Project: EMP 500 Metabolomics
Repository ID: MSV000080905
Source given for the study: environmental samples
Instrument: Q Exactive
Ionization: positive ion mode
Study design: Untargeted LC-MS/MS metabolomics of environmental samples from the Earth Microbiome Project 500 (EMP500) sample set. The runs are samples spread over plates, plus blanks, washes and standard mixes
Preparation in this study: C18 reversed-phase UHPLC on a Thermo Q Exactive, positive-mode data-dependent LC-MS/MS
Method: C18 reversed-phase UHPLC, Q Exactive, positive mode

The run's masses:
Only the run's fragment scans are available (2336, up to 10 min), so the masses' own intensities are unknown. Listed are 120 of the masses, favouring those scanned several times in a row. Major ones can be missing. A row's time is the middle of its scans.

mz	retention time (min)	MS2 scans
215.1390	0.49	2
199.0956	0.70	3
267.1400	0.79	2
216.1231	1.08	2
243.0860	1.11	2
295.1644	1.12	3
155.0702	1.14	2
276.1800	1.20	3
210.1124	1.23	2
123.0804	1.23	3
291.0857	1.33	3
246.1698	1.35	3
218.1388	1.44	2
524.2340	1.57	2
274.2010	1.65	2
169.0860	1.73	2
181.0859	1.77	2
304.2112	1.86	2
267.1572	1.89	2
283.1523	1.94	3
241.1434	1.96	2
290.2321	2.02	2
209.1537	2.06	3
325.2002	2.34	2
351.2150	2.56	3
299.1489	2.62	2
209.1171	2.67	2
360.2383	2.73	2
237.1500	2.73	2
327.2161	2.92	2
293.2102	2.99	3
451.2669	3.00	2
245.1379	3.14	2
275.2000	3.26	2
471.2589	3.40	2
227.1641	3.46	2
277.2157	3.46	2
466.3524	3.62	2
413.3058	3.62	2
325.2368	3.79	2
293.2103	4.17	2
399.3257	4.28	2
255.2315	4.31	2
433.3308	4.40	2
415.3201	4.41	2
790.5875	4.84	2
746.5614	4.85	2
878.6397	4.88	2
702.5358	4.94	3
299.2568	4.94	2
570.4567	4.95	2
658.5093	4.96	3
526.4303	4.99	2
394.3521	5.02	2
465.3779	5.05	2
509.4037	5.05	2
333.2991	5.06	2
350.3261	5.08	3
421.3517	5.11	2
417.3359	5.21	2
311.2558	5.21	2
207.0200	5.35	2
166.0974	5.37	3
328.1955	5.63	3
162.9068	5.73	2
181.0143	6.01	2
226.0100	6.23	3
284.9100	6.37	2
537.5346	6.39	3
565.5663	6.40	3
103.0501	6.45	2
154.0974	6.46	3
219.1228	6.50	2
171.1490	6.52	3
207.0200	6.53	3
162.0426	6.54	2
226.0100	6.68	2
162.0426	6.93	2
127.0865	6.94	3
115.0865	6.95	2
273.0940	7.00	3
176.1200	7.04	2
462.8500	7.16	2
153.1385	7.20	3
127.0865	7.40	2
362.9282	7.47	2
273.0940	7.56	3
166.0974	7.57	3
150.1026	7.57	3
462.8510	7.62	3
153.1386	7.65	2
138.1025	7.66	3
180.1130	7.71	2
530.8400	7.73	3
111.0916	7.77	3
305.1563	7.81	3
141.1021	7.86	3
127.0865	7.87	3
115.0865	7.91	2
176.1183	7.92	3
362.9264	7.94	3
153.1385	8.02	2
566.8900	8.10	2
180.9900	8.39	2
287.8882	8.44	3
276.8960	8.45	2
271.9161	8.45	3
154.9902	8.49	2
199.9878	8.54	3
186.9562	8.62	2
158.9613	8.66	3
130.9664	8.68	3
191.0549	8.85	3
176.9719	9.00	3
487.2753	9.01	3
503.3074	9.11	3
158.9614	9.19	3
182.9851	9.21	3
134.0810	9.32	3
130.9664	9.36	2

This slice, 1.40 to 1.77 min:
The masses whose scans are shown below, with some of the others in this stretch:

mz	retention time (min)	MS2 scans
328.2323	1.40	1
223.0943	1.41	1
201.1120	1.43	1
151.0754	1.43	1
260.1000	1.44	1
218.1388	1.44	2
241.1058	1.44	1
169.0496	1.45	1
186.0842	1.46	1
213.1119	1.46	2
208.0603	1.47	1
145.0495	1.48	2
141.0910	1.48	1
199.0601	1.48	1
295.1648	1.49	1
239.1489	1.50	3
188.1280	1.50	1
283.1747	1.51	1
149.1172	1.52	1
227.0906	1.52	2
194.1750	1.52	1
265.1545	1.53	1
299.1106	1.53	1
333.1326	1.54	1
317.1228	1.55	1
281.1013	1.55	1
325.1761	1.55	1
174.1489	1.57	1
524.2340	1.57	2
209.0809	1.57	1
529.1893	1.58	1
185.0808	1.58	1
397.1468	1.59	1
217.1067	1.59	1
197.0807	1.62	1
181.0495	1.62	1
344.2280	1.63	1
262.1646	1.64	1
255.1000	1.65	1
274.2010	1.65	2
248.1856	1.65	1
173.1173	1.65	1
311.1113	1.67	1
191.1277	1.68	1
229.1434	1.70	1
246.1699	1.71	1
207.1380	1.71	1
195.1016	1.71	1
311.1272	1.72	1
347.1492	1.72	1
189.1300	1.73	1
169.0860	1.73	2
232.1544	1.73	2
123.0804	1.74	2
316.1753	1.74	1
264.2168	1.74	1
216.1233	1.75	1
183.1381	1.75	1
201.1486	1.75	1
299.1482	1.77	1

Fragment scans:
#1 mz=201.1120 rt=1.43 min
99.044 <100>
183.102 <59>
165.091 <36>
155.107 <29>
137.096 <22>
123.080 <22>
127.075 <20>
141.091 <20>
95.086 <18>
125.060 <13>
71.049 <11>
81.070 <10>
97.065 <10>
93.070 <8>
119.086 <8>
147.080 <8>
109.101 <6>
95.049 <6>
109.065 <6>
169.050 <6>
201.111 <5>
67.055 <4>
Likely formula C10H16O4 ([M+H]+, ion C10H17O4+).
Peaks: 67.055 C5H7+ | 71.049 C4H7O+ | 81.070 C6H9+ | 93.070 C7H9+ | 95.049 C6H7O+ | 95.086 C7H11+ | 97.065 C6H9O+ | 99.044 C5H7O2+ | 109.065 C7H9O+ loss of C3H8O3 | 109.101 C8H13+ loss of C2H4O4 | 119.086 C9H11+ | 123.080 C8H11O+ loss of C2H6O3 | 125.060 C7H9O2+ loss of C3H8O2 | 127.075 C7H11O2+ loss of C3H6O2 | 137.096 C9H13O+ loss of CH2O2 + H2O | 141.091 C8H13O2+ loss of C2H4O2 | 147.080 C10H11O+ loss of 3 H2O | 155.107 C9H15O2+ loss of CH2O2 | 165.091 C10H13O2+ loss of 2 H2O | 183.102 C10H15O3+ loss of H2O | 201.111 C10H17O4+ precursor
Structure candidates for C10H16O4 [M+H]+, most likely first: 0.31 6,9-dioxo-decanoic acid, CC(=O)CCC(=O)CCCCC(=O)O | 0.69 none of these

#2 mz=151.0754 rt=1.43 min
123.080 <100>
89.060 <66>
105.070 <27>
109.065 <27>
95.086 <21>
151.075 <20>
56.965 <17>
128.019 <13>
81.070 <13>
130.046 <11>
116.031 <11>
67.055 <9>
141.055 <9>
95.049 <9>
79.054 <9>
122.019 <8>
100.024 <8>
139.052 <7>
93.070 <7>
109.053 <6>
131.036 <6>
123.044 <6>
The ion is C9H11O2+.
Peaks: 67.055 C5H7+ loss of C4H4O2 | 79.054 C6H7+ loss of C3H4O2 | 81.070 C6H9+ loss of C3H2O2 | 93.070 C7H9+ loss of C2H2O2 | 95.049 C6H7O+ loss of C3H4O | 95.086 C7H11+ loss of C2O2 | 105.070 C8H9+ loss of CH2O2 | 109.065 C7H9O+ loss of C2H2O | 123.044 C7H7O2+ loss of C2H4 | 123.080 C8H11O+ loss of CO | 151.075 C9H11O2+ precursor

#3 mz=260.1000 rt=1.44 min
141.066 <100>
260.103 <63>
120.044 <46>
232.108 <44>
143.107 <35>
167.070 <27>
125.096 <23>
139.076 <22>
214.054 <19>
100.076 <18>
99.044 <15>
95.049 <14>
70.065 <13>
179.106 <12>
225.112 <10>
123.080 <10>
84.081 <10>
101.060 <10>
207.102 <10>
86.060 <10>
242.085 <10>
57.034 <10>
Small ions: 141.066 C6H9N2O2+, 95.049 C6H7O+, 86.060 C4H8NO+, 84.081 C5H10N+, 70.065 C4H8N+, 57.034 C3H5O+.

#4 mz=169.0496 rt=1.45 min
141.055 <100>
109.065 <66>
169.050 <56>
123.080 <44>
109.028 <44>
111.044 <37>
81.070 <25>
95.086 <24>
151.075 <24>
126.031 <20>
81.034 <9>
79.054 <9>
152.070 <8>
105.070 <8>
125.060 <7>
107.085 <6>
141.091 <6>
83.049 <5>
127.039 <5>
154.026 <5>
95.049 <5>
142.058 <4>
Likely formula C8H8O4 ([M+H]+, ion C8H9O4+).
Peaks: 79.054 C6H7+ loss of C2H2O4 | 81.034 C5H5O+ loss of C3H4O3 | 81.070 C6H9+ loss of C2O4 | 83.049 C5H7O+ loss of C3H2O3 | 95.049 C6H7O+ loss of C2H2O3 | 109.028 C6H5O2+ loss of C2H4O2 | 111.044 C6H7O2+ loss of C2H2O2 | 125.060 C7H9O2+ loss of CO2 | 126.031 C6H6O3+• | 127.039 C6H7O3+ loss of C2H2O | 141.055 C7H9O3+ loss of CO | 169.050 C8H9O4+ precursor
Structure candidates for C8H8O4 [M+H]+, most likely first: 0.18 2,6-Dimethoxyquinone, COC1=CC(=O)C=C(OC)C1=O | 0.14 2,5-Dimethoxy-1,4-benzoquinone, COC1=CC(=O)C(OC)=CC1=O | 0.05 4,5-dimethoxycyclohexa-3,5-diene-1,2-dione, COC1=CC(=O)C(=O)C=C1OC | 0.04 3,5-dimethoxycyclohexa-3,5-diene-1,2-dione, COC1=CC(=O)C(=O)C(OC)=C1 | 0.59 none of these

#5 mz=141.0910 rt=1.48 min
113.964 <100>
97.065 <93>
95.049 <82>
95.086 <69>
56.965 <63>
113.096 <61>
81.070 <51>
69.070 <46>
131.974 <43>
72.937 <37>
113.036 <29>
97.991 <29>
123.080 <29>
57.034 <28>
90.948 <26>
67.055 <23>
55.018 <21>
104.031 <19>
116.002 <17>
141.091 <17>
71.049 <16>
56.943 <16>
The ion is C8H13O2+. Possibly formed in the source.
Peaks: 55.018 C3H3O+ loss of C5H10O | 57.034 C3H5O+ loss of C5H8O | 67.055 C5H7+ loss of C3H6O2 | 69.070 C5H9+ loss of C3H4O2 | 71.049 C4H7O+ loss of C4H6O | 81.070 C6H9+ loss of C2H4O2 | 95.049 C6H7O+ loss of C2H6O | 95.086 C7H11+ loss of CH2O2 | 97.065 C6H9O+ loss of C2H4O | 113.096 C7H13O+ loss of CO | 123.080 C8H11O+ loss of H2O | 141.091 C8H13O2+ precursor

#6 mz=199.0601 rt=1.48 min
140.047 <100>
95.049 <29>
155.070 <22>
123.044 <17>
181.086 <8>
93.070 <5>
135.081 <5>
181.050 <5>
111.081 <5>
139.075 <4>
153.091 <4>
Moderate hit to Syringic acid, COc1cc(C(=O)O)cc(OC)c1O; C9H10O5 as [M+H]+. The formula is firmer than the structure.
Peaks: 95.049 C6H7O+ | 123.044 C7H7O2+ loss of C2H4O3 | 140.047 C7H8O3+• | 155.070 C8H11O3+ loss of CO2 | 181.050 C9H9O4+ loss of H2O

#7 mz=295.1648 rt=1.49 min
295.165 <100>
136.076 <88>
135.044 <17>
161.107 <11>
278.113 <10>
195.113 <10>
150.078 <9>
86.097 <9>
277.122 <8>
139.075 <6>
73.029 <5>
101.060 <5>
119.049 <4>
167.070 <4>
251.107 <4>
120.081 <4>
Likely H-Tyr-Leu-OH, CC(C)CC(NC(=O)C(N)Cc1ccc(O)cc1)C(=O)O or a close isomer (C15H22N2O4, [M+H]+).
Peaks: 73.029 C3H5O2+ | 86.097 C5H12N+ | 101.060 C5H9O2+ | 119.049 C8H7O+ | 120.081 C8H10N+ | 135.044 C8H7O2+ | 136.076 C8H10NO+ | 139.075 C8H11O2+ | 161.107 C10H13N2+ | 167.070 C9H11O3+ | 195.113 C10H15N2O2+ | 295.165 C15H23N2O4+ precursor
Structure candidates for C15H22N2O4 [M+H]+, most likely first: 0.29 H-Tyr-Leu-OH, CC(C)CC(NC(=O)C(N)Cc1ccc(O)cc1)C(=O)O | 0.16 H-Tyr-Ile-OH, CCC(C)C(NC(=O)C(N)Cc1ccc(O)cc1)C(=O)O | 0.55 none of these

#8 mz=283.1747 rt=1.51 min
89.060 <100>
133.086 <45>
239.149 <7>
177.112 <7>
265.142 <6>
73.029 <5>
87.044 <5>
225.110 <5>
C12H26O7, [M+H]+: Hexaethylene glycol or an isomer (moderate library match). OCCOCCOCCOCCOCCOCCO.
Peaks: 87.044 C4H7O2+ | 89.060 C4H9O2+ | 133.086 C6H13O3+ | 177.112 C8H17O4+ | 239.149 C10H23O6+ loss of C2H4O

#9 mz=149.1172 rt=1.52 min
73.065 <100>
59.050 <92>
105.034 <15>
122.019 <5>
Likely formula C7H16O3 ([M+H]+, ion C7H17O3+).
Peaks: 59.050 C3H7O+ loss of C4H10O2 | 73.065 C4H9O+ loss of C3H8O2

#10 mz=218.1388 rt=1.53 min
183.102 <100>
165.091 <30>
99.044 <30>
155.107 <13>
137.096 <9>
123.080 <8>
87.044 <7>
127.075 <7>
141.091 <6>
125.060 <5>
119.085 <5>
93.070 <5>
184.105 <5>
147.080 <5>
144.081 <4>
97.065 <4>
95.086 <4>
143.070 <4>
Comes out with scan 1, and the two masses fit one molecule, C10H16O4, as [M+H]+ there and [M+NH4]+ here. The ion is then C10H20NO4+.
Peaks: 87.044 C4H7O2+ | 93.070 C7H9+ | 95.086 C7H11+ | 97.065 C6H9O+ | 99.044 C5H7O2+ | 119.085 C9H11+ | 123.080 C8H11O+ | 125.060 C7H9O2+ | 127.075 C7H11O2+ loss of C3H9NO2 | 137.096 C9H13O+ | 141.091 C8H13O2+ loss of C2H7NO2 | 143.070 C7H11O3+ loss of C3H9NO | 147.080 C10H11O+ | 155.107 C9H15O2+ loss of CH5NO2 | 165.091 C10H13O2+ loss of 2 H2O + NH3 | 183.102 C10H15O3+ loss of H2O + NH3
Structure candidates for C10H16O4 [M+NH4]+, most likely first: 0.17 6,9-dioxo-decanoic acid, CC(=O)CCC(=O)CCCCC(=O)O | 0.83 none of these

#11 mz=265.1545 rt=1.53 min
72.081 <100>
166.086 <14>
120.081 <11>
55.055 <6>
[M+H]+, C14H20N2O3, N(C(=O)C(N)C(C)C)C(Cc1ccccc1)C(=O)O, Valylphenylalanine [level 2].
Peaks: 55.055 C4H7+ | 72.081 C4H10N+ valine immonium | 120.081 C8H10N+ phenylalanine immonium | 166.086 C9H12NO2+ (*NC(Cc1ccccc1)C(=O)O)

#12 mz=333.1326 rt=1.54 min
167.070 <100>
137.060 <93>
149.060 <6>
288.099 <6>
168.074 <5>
Level 3: related to the [M+H]+ ion of Epiafzelechin Trimethyl Ether, COc1ccc(C2Oc3cc(OC)cc(OC)c3CC2O)cc1, with +O (+15.9949 Da). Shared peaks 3, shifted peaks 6. So [M+H]+ of C18H20O6. The link is tentative.
Peaks: 137.060 C8H9O2+ | 167.070 C9H11O3+

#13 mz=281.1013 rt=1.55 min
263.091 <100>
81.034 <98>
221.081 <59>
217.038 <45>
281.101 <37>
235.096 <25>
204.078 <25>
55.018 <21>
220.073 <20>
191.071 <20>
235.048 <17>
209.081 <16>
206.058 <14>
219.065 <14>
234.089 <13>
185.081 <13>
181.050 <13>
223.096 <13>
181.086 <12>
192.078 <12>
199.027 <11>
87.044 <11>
The ion is C14H17O6+.
Peaks: 55.018 C3H3O+ | 81.034 C5H5O+ | 87.044 C4H7O2+ | 181.050 C9H9O4+ | 181.086 C10H13O3+ | 185.081 C9H13O4+ loss of C5H4O2 | 191.071 C11H11O3+ loss of C3H6O3 | 192.078 C11H12O3+• | 204.078 C12H12O3+• | 206.058 C11H10O4+• | 209.081 C11H13O4+ loss of C3H4O2 | 219.065 C12H11O4+ loss of C2H6O2 | 220.073 C12H12O4+• | 221.081 C12H13O4+ loss of C2H4O2 | 223.096 C12H15O4+ loss of C2H2O2 | 234.089 C13H14O4+• | 235.096 C13H15O4+ loss of CH2O2 | 263.091 C14H15O5+ loss of H2O | 281.101 C14H17O6+ precursor

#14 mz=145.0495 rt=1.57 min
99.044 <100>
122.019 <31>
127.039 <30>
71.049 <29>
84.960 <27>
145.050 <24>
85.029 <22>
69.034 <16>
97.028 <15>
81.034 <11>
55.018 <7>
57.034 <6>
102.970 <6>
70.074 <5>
Best ion formula, uncertain: C6H9O4+.
Peaks: 55.018 C3H3O+ loss of C3H6O3 | 57.034 C3H5O+ loss of C3H4O3 | 69.034 C4H5O+ loss of C2H4O3 | 71.049 C4H7O+ loss of C2H2O3 | 81.034 C5H5O+ loss of CH2O2 + H2O | 85.029 C4H5O2+ loss of C2H4O2 | 97.028 C5H5O2+ loss of CH4O2 | 99.044 C5H7O2+ loss of CH2O2 | 127.039 C6H7O3+ loss of H2O | 145.050 C6H9O4+ precursor

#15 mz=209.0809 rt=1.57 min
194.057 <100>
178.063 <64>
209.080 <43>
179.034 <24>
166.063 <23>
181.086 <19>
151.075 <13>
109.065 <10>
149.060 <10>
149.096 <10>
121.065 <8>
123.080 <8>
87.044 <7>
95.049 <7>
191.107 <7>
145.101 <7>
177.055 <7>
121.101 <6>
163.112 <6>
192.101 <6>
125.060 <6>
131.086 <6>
Best ion formula, uncertain: C11H13O4+.
Peaks: 87.044 C4H7O2+ | 95.049 C6H7O+ | 109.065 C7H9O+ | 121.065 C8H9O+ loss of C3H4O3 | 121.101 C9H13+ loss of C2O4 | 123.080 C8H11O+ loss of C3H2O3 | 125.060 C7H9O2+ loss of C4H4O2 | 131.086 C10H11+ loss of CH2O4 | 149.060 C9H9O2+ loss of C2H4O2 | 151.075 C9H11O2+ loss of C2H2O2 | 166.063 C9H10O3+• | 177.055 C10H9O3+ loss of CH4O | 178.063 C10H10O3+• | 179.034 C9H7O4+ loss of C2H6 | 181.086 C10H13O3+ loss of CO | 194.057 C10H10O4+• | 209.080 C11H13O4+ precursor

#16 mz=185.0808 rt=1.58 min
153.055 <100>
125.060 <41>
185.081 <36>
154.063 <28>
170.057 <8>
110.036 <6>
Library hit: 3,4,5-Trimethoxyphenol; C9H12O4; [M+H]+; COc1cc(O)cc(OC)c1OC.
Peaks: 125.060 C7H9O2+ loss of C2H4O2 | 153.055 C8H9O3+ loss of CH4O | 154.063 C8H10O3+• | 185.081 C9H13O4+ precursor

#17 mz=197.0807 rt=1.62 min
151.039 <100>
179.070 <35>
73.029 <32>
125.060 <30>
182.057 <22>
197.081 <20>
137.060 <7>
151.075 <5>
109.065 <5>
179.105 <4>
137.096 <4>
The ion is C10H13O4+.
Peaks: 73.029 C3H5O2+ | 109.065 C7H9O+ loss of C3H4O3 | 125.060 C7H9O2+ loss of C3H4O2 | 137.060 C8H9O2+ loss of C2H4O2 | 151.039 C8H7O3+ loss of C2H6O | 151.075 C9H11O2+ loss of CH2O2 | 179.070 C10H11O3+ loss of H2O | 182.057 C9H10O4+• | 197.081 C10H13O4+ precursor

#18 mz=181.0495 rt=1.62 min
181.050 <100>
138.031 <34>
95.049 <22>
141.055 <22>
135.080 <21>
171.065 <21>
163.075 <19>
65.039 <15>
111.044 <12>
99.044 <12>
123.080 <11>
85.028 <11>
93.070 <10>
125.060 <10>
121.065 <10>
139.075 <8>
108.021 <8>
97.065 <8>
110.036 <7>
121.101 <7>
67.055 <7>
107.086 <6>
The ion is C9H9O4+.
Peaks: 65.039 C5H5+ | 67.055 C5H7+ | 85.028 C4H5O2+ loss of C5H4O2 | 93.070 C7H9+ loss of C2O4 | 95.049 C6H7O+ loss of C3H2O3 | 97.065 C6H9O+ loss of C3O3 | 99.044 C5H7O2+ loss of C4H2O2 | 108.021 C6H4O2+• | 110.036 C6H6O2+• | 111.044 C6H7O2+ loss of C3H2O2 | 125.060 C7H9O2+ loss of C2O2 | 138.031 C7H6O3+• | 181.050 C9H9O4+ precursor
Structure candidates, most likely first: 0.04 Aspirin, CC(=O)Oc1ccccc1C(=O)O as [M+H]+ | 0.04 COc1cc(C=O)cc2c1OCO2 as [M+H]+ | 0.03 Syringic acid, COc1cc(C(=O)O)cc(OC)c1O as [M+H-H2O]+ | 0.89 none of these

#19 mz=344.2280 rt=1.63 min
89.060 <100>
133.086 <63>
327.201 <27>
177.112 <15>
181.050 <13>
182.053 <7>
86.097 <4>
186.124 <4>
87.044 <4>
C14H30O8, seen as [M+NH4]+; assigned to heptaethylene glycol, OCCOCCOCCOCCOCCOCCOCCO.
Peaks: 87.044 C4H7O2+ | 89.060 C4H9O2+ (*CCOCCO) | 133.086 C6H13O3+ (*CCOCCOCCO) | 177.112 C8H17O4+ (*CCOCCOCCOCCO) | 327.201 C14H31O8+ loss of NH3
Structure candidates for C14H30O8 [M+NH4]+, most likely first: 0.94 heptaethylene glycol, OCCOCCOCCOCCOCCOCCOCCO | 0.06 none of these

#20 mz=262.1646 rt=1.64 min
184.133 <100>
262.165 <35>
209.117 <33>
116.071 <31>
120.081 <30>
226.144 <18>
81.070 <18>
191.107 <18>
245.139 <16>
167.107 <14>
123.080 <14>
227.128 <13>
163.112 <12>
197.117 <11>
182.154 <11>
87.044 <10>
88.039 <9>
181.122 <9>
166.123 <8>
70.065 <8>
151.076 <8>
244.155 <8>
Best ion formula, uncertain: C12H24NO5+.
Peaks: 70.065 C4H8N+ | 81.070 C6H9+ | 87.044 C4H7O2+ | 88.039 C3H6NO2+ | 116.071 C5H10NO2+ | 120.081 C8H10N+ | 123.080 C8H11O+ | 151.076 C9H11O2+ | 163.112 C11H15O+ | 166.123 C10H16NO+ | 167.107 C10H15O2+ | 181.122 C11H17O2+ | 182.154 C11H20NO+ loss of CH4O4 | 184.133 C10H18NO2+ loss of C2H6O3 | 191.107 C12H15O2+ | 197.117 C11H17O3+ | 209.117 C12H17O3+ loss of 2 H2O + NH3 | 226.144 C12H20NO3+ loss of 2 H2O | 227.128 C12H19O4+ loss of H2O + NH3 | 244.155 C12H22NO4+ loss of H2O | 245.139 C12H21O5+ loss of NH3 | 262.165 C12H24NO5+ precursor

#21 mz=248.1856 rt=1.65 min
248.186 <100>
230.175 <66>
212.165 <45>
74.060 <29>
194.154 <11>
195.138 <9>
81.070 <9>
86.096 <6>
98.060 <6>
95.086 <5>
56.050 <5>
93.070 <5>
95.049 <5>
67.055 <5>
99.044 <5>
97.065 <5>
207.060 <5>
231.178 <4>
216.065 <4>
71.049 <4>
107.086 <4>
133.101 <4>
Likely formula C12H25NO4 ([M+H]+, ion C12H26NO4+).
Peaks: 56.050 C3H6N+ | 67.055 C5H7+ | 71.049 C4H7O+ | 74.060 C3H8NO+ | 81.070 C6H9+ | 86.096 C5H12N+ | 93.070 C7H9+ | 95.049 C6H7O+ | 95.086 C7H11+ | 97.065 C6H9O+ | 98.060 C5H8NO+ | 99.044 C5H7O2+ | 107.086 C8H11+ | 133.101 C10H13+ | 194.154 C12H20NO+ loss of 3 H2O | 195.138 C12H19O2+ loss of 2 H2O + NH3 | 212.165 C12H22NO2+ loss of 2 H2O | 230.175 C12H24NO3+ loss of H2O | 248.186 C12H26NO4+ precursor

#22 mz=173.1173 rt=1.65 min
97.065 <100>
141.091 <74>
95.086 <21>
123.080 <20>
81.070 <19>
The ion is C9H17O3+.
Peaks: 81.070 C6H9+ loss of C3H8O3 | 95.086 C7H11+ loss of C2H6O3 | 97.065 C6H9O+ loss of C3H8O2 | 123.080 C8H11O+ | 141.091 C8H13O2+ loss of CH4O

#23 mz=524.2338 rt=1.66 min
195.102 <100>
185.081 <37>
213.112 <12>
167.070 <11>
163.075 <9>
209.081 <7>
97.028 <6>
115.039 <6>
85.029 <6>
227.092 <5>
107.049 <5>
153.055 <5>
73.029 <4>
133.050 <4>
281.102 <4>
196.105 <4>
Likely formula C22H34O13 ([M+NH4]+, ion C22H38NO13+).
Peaks: 73.029 C3H5O2+ | 85.029 C4H5O2+ | 97.028 C5H5O2+ | 107.049 C7H7O+ | 115.039 C5H7O3+ | 133.050 C5H9O4+ | 153.055 C8H9O3+ | 163.075 C10H11O2+ | 167.070 C9H11O3+ | 185.081 C9H13O4+ | 195.102 C11H15O3+ | 209.081 C11H13O4+ | 213.112 C11H17O4+ | 227.092 C11H15O5+ | 281.102 C14H17O6+

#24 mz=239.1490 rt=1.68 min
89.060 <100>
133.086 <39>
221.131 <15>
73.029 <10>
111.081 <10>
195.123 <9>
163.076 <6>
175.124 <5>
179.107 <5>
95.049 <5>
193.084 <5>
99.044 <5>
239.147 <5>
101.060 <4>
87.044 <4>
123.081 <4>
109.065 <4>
Likely formula C10H22O6 ([M+H]+, ion C10H23O6+).
Peaks: 73.029 C3H5O2+ | 87.044 C4H7O2+ | 89.060 C4H9O2+ | 95.049 C6H7O+ | 99.044 C5H7O2+ | 101.060 C5H9O2+ | 109.065 C7H9O+ | 111.081 C7H11O+ | 123.081 C8H11O+ | 133.086 C6H13O3+ | 195.123 C8H19O5+ loss of C2H4O | 239.147 C10H23O6+ precursor
Structure candidates for C10H22O6 [M+H]+, most likely first: 0.42 pentaethylene glycol, OCCOCCOCCOCCOCCO | 0.58 none of these

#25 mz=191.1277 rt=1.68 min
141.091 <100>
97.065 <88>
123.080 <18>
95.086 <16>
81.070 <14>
Likely formula C9H18O4 ([M+H]+, ion C9H19O4+).
Peaks: 81.070 C6H9+ | 95.086 C7H11+ | 97.065 C6H9O+ | 123.080 C8H11O+ | 141.091 C8H13O2+
Structure candidates for C9H18O4 [M+H]+, most likely first: 0.04 2-(methoxymethyl)-4,6-dimethyloxane-3,5-diol, COCC1OC(C)C(O)C(C)C1O | 0.04 methyl (6S)-6,8-dihydroxyoctanoate, COC(=O)CCCCC(O)CCO | 0.04 2-(methoxymethyl)-5,6-dimethyloxane-3,4-diol, COCC1OC(C)C(C)C(O)C1O | 0.88 none of these

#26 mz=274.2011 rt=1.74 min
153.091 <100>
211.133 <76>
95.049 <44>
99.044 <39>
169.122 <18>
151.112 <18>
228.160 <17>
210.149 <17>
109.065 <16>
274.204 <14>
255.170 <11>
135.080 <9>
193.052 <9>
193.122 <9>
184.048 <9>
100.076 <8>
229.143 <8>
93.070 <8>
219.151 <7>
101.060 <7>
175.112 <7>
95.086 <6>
Likely formula C14H24O4 ([M+NH4]+, ion C14H28NO4+).
Peaks: 93.070 C7H9+ | 95.049 C6H7O+ | 95.086 C7H11+ | 99.044 C5H7O2+ | 101.060 C5H9O2+ | 109.065 C7H9O+ | 135.080 C9H11O+ | 169.122 C10H17O2+ | 175.112 C12H15O+ | 193.122 C12H17O2+ | 210.149 C12H20NO2+ | 211.133 C12H19O3+ | 228.160 C12H22NO3+ loss of C2H6O | 229.143 C12H21O4+ loss of C2H7N | 274.204 C14H28NO4+ precursor

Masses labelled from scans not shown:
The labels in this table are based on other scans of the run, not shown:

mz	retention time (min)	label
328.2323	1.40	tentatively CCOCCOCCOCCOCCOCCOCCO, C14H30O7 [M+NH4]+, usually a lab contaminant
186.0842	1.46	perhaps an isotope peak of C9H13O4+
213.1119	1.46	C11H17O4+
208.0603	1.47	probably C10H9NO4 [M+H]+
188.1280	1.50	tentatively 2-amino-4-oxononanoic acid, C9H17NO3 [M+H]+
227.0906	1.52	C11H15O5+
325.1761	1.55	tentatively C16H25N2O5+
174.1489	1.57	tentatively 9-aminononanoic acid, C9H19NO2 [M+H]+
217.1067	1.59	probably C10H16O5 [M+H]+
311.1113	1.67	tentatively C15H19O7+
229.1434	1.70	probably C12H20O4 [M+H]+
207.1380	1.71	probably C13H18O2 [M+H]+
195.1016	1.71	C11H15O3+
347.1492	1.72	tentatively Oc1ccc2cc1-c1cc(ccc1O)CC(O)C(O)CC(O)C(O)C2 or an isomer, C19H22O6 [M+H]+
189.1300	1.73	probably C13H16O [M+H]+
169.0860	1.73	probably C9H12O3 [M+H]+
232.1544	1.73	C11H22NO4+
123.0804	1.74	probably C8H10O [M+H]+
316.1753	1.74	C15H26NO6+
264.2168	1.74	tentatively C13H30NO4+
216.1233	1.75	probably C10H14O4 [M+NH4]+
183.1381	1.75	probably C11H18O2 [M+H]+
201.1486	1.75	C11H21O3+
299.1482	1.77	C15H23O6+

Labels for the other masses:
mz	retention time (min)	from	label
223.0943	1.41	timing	probably [M+Na]+ of the molecule that gives 201.1120 (C10H16O4)
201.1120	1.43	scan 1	probably C10H16O4 [M+H]+
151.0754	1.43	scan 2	C9H11O2+
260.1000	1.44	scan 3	unknown
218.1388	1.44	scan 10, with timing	probably [M+NH4]+ of the molecule that gives 201.1120 (C10H16O4)
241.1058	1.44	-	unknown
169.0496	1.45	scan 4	probably C8H8O4 [M+H]+
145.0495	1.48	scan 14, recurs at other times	tentatively C6H9O4+ (perhaps background, or a peak's tail)
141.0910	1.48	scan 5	C8H13O2+
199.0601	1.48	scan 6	tentatively Syringic acid or an isomer, C9H10O5 [M+H]+
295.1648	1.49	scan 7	likely H-Tyr-Leu-OH or an isomer, C15H22N2O4 [M+H]+
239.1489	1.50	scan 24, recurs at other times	probably C10H22O6 [M+H]+ (perhaps background, or a peak's tail)
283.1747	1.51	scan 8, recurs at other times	tentatively Hexaethylene glycol or an isomer, C12H26O7 [M+H]+, usually a lab contaminant (perhaps background, or a peak's tail)
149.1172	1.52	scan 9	probably C7H16O3 [M+H]+
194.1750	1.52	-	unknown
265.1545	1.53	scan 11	putatively Valylphenylalanine, C14H20N2O3 [M+H]+
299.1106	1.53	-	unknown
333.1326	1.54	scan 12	probably C18H20O6 [M+H]+
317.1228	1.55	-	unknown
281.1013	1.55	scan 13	C14H17O6+
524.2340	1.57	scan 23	probably C22H34O13 [M+NH4]+
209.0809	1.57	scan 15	tentatively C11H13O4+
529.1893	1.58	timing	probably [M+Na]+ of the molecule that gives 524.2340 (C22H34O13)
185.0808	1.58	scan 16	putatively 3,4,5-Trimethoxyphenol, C9H12O4 [M+H]+
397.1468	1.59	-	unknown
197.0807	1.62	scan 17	C10H13O4+
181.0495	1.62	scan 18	C9H9O4+
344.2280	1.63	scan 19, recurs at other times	heptaethylene glycol, C14H30O8 [M+NH4]+, usually a lab contaminant (perhaps background, or a peak's tail)
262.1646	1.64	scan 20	tentatively C12H24NO5+
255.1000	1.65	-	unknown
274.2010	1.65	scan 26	probably C14H24O4 [M+NH4]+
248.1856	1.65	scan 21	probably C12H25NO4 [M+H]+
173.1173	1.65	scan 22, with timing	probably [M+H-H2O]+ of the molecule that gives 191.1277 (C9H18O4)
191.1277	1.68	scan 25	probably C9H18O4 [M+H]+
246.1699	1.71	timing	probably [M+NH4]+ of the molecule that gives 229.1434 (C12H20O4)
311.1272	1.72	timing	probably [M+H-2H2O]+ of the molecule that gives 347.1492 (tentatively Oc1ccc2cc1-c1cc(ccc1O)CC(O)C(O)CC(O)C(O)C2 or an isomer)

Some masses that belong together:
- At 1.43 min, 3 masses probably come from one molecule, C10H16O4: 201.1120 [M+H]+, 223.0943 [M+Na]+ and 218.1388 [M+NH4]+.
- At 1.57 min, 2 masses probably come from one molecule, C22H34O13: 524.2340 [M+NH4]+ and 529.1893 [M+Na]+.
- At 1.68 min, 2 masses probably come from one molecule, C9H18O4: 191.1277 [M+H]+ and 173.1173 [M+H-H2O]+.
- At 1.70 min, 2 masses probably come from one molecule, C12H20O4: 229.1434 [M+H]+ and 246.1699 [M+NH4]+.
- At 1.72 min, 2 masses probably come from one molecule, tentatively Oc1ccc2cc1-c1cc(ccc1O)CC(O)C(O)CC(O)C(O)C2 or an isomer (C19H22O6): 347.1492 [M+H]+ and 311.1272 [M+H-2H2O]+.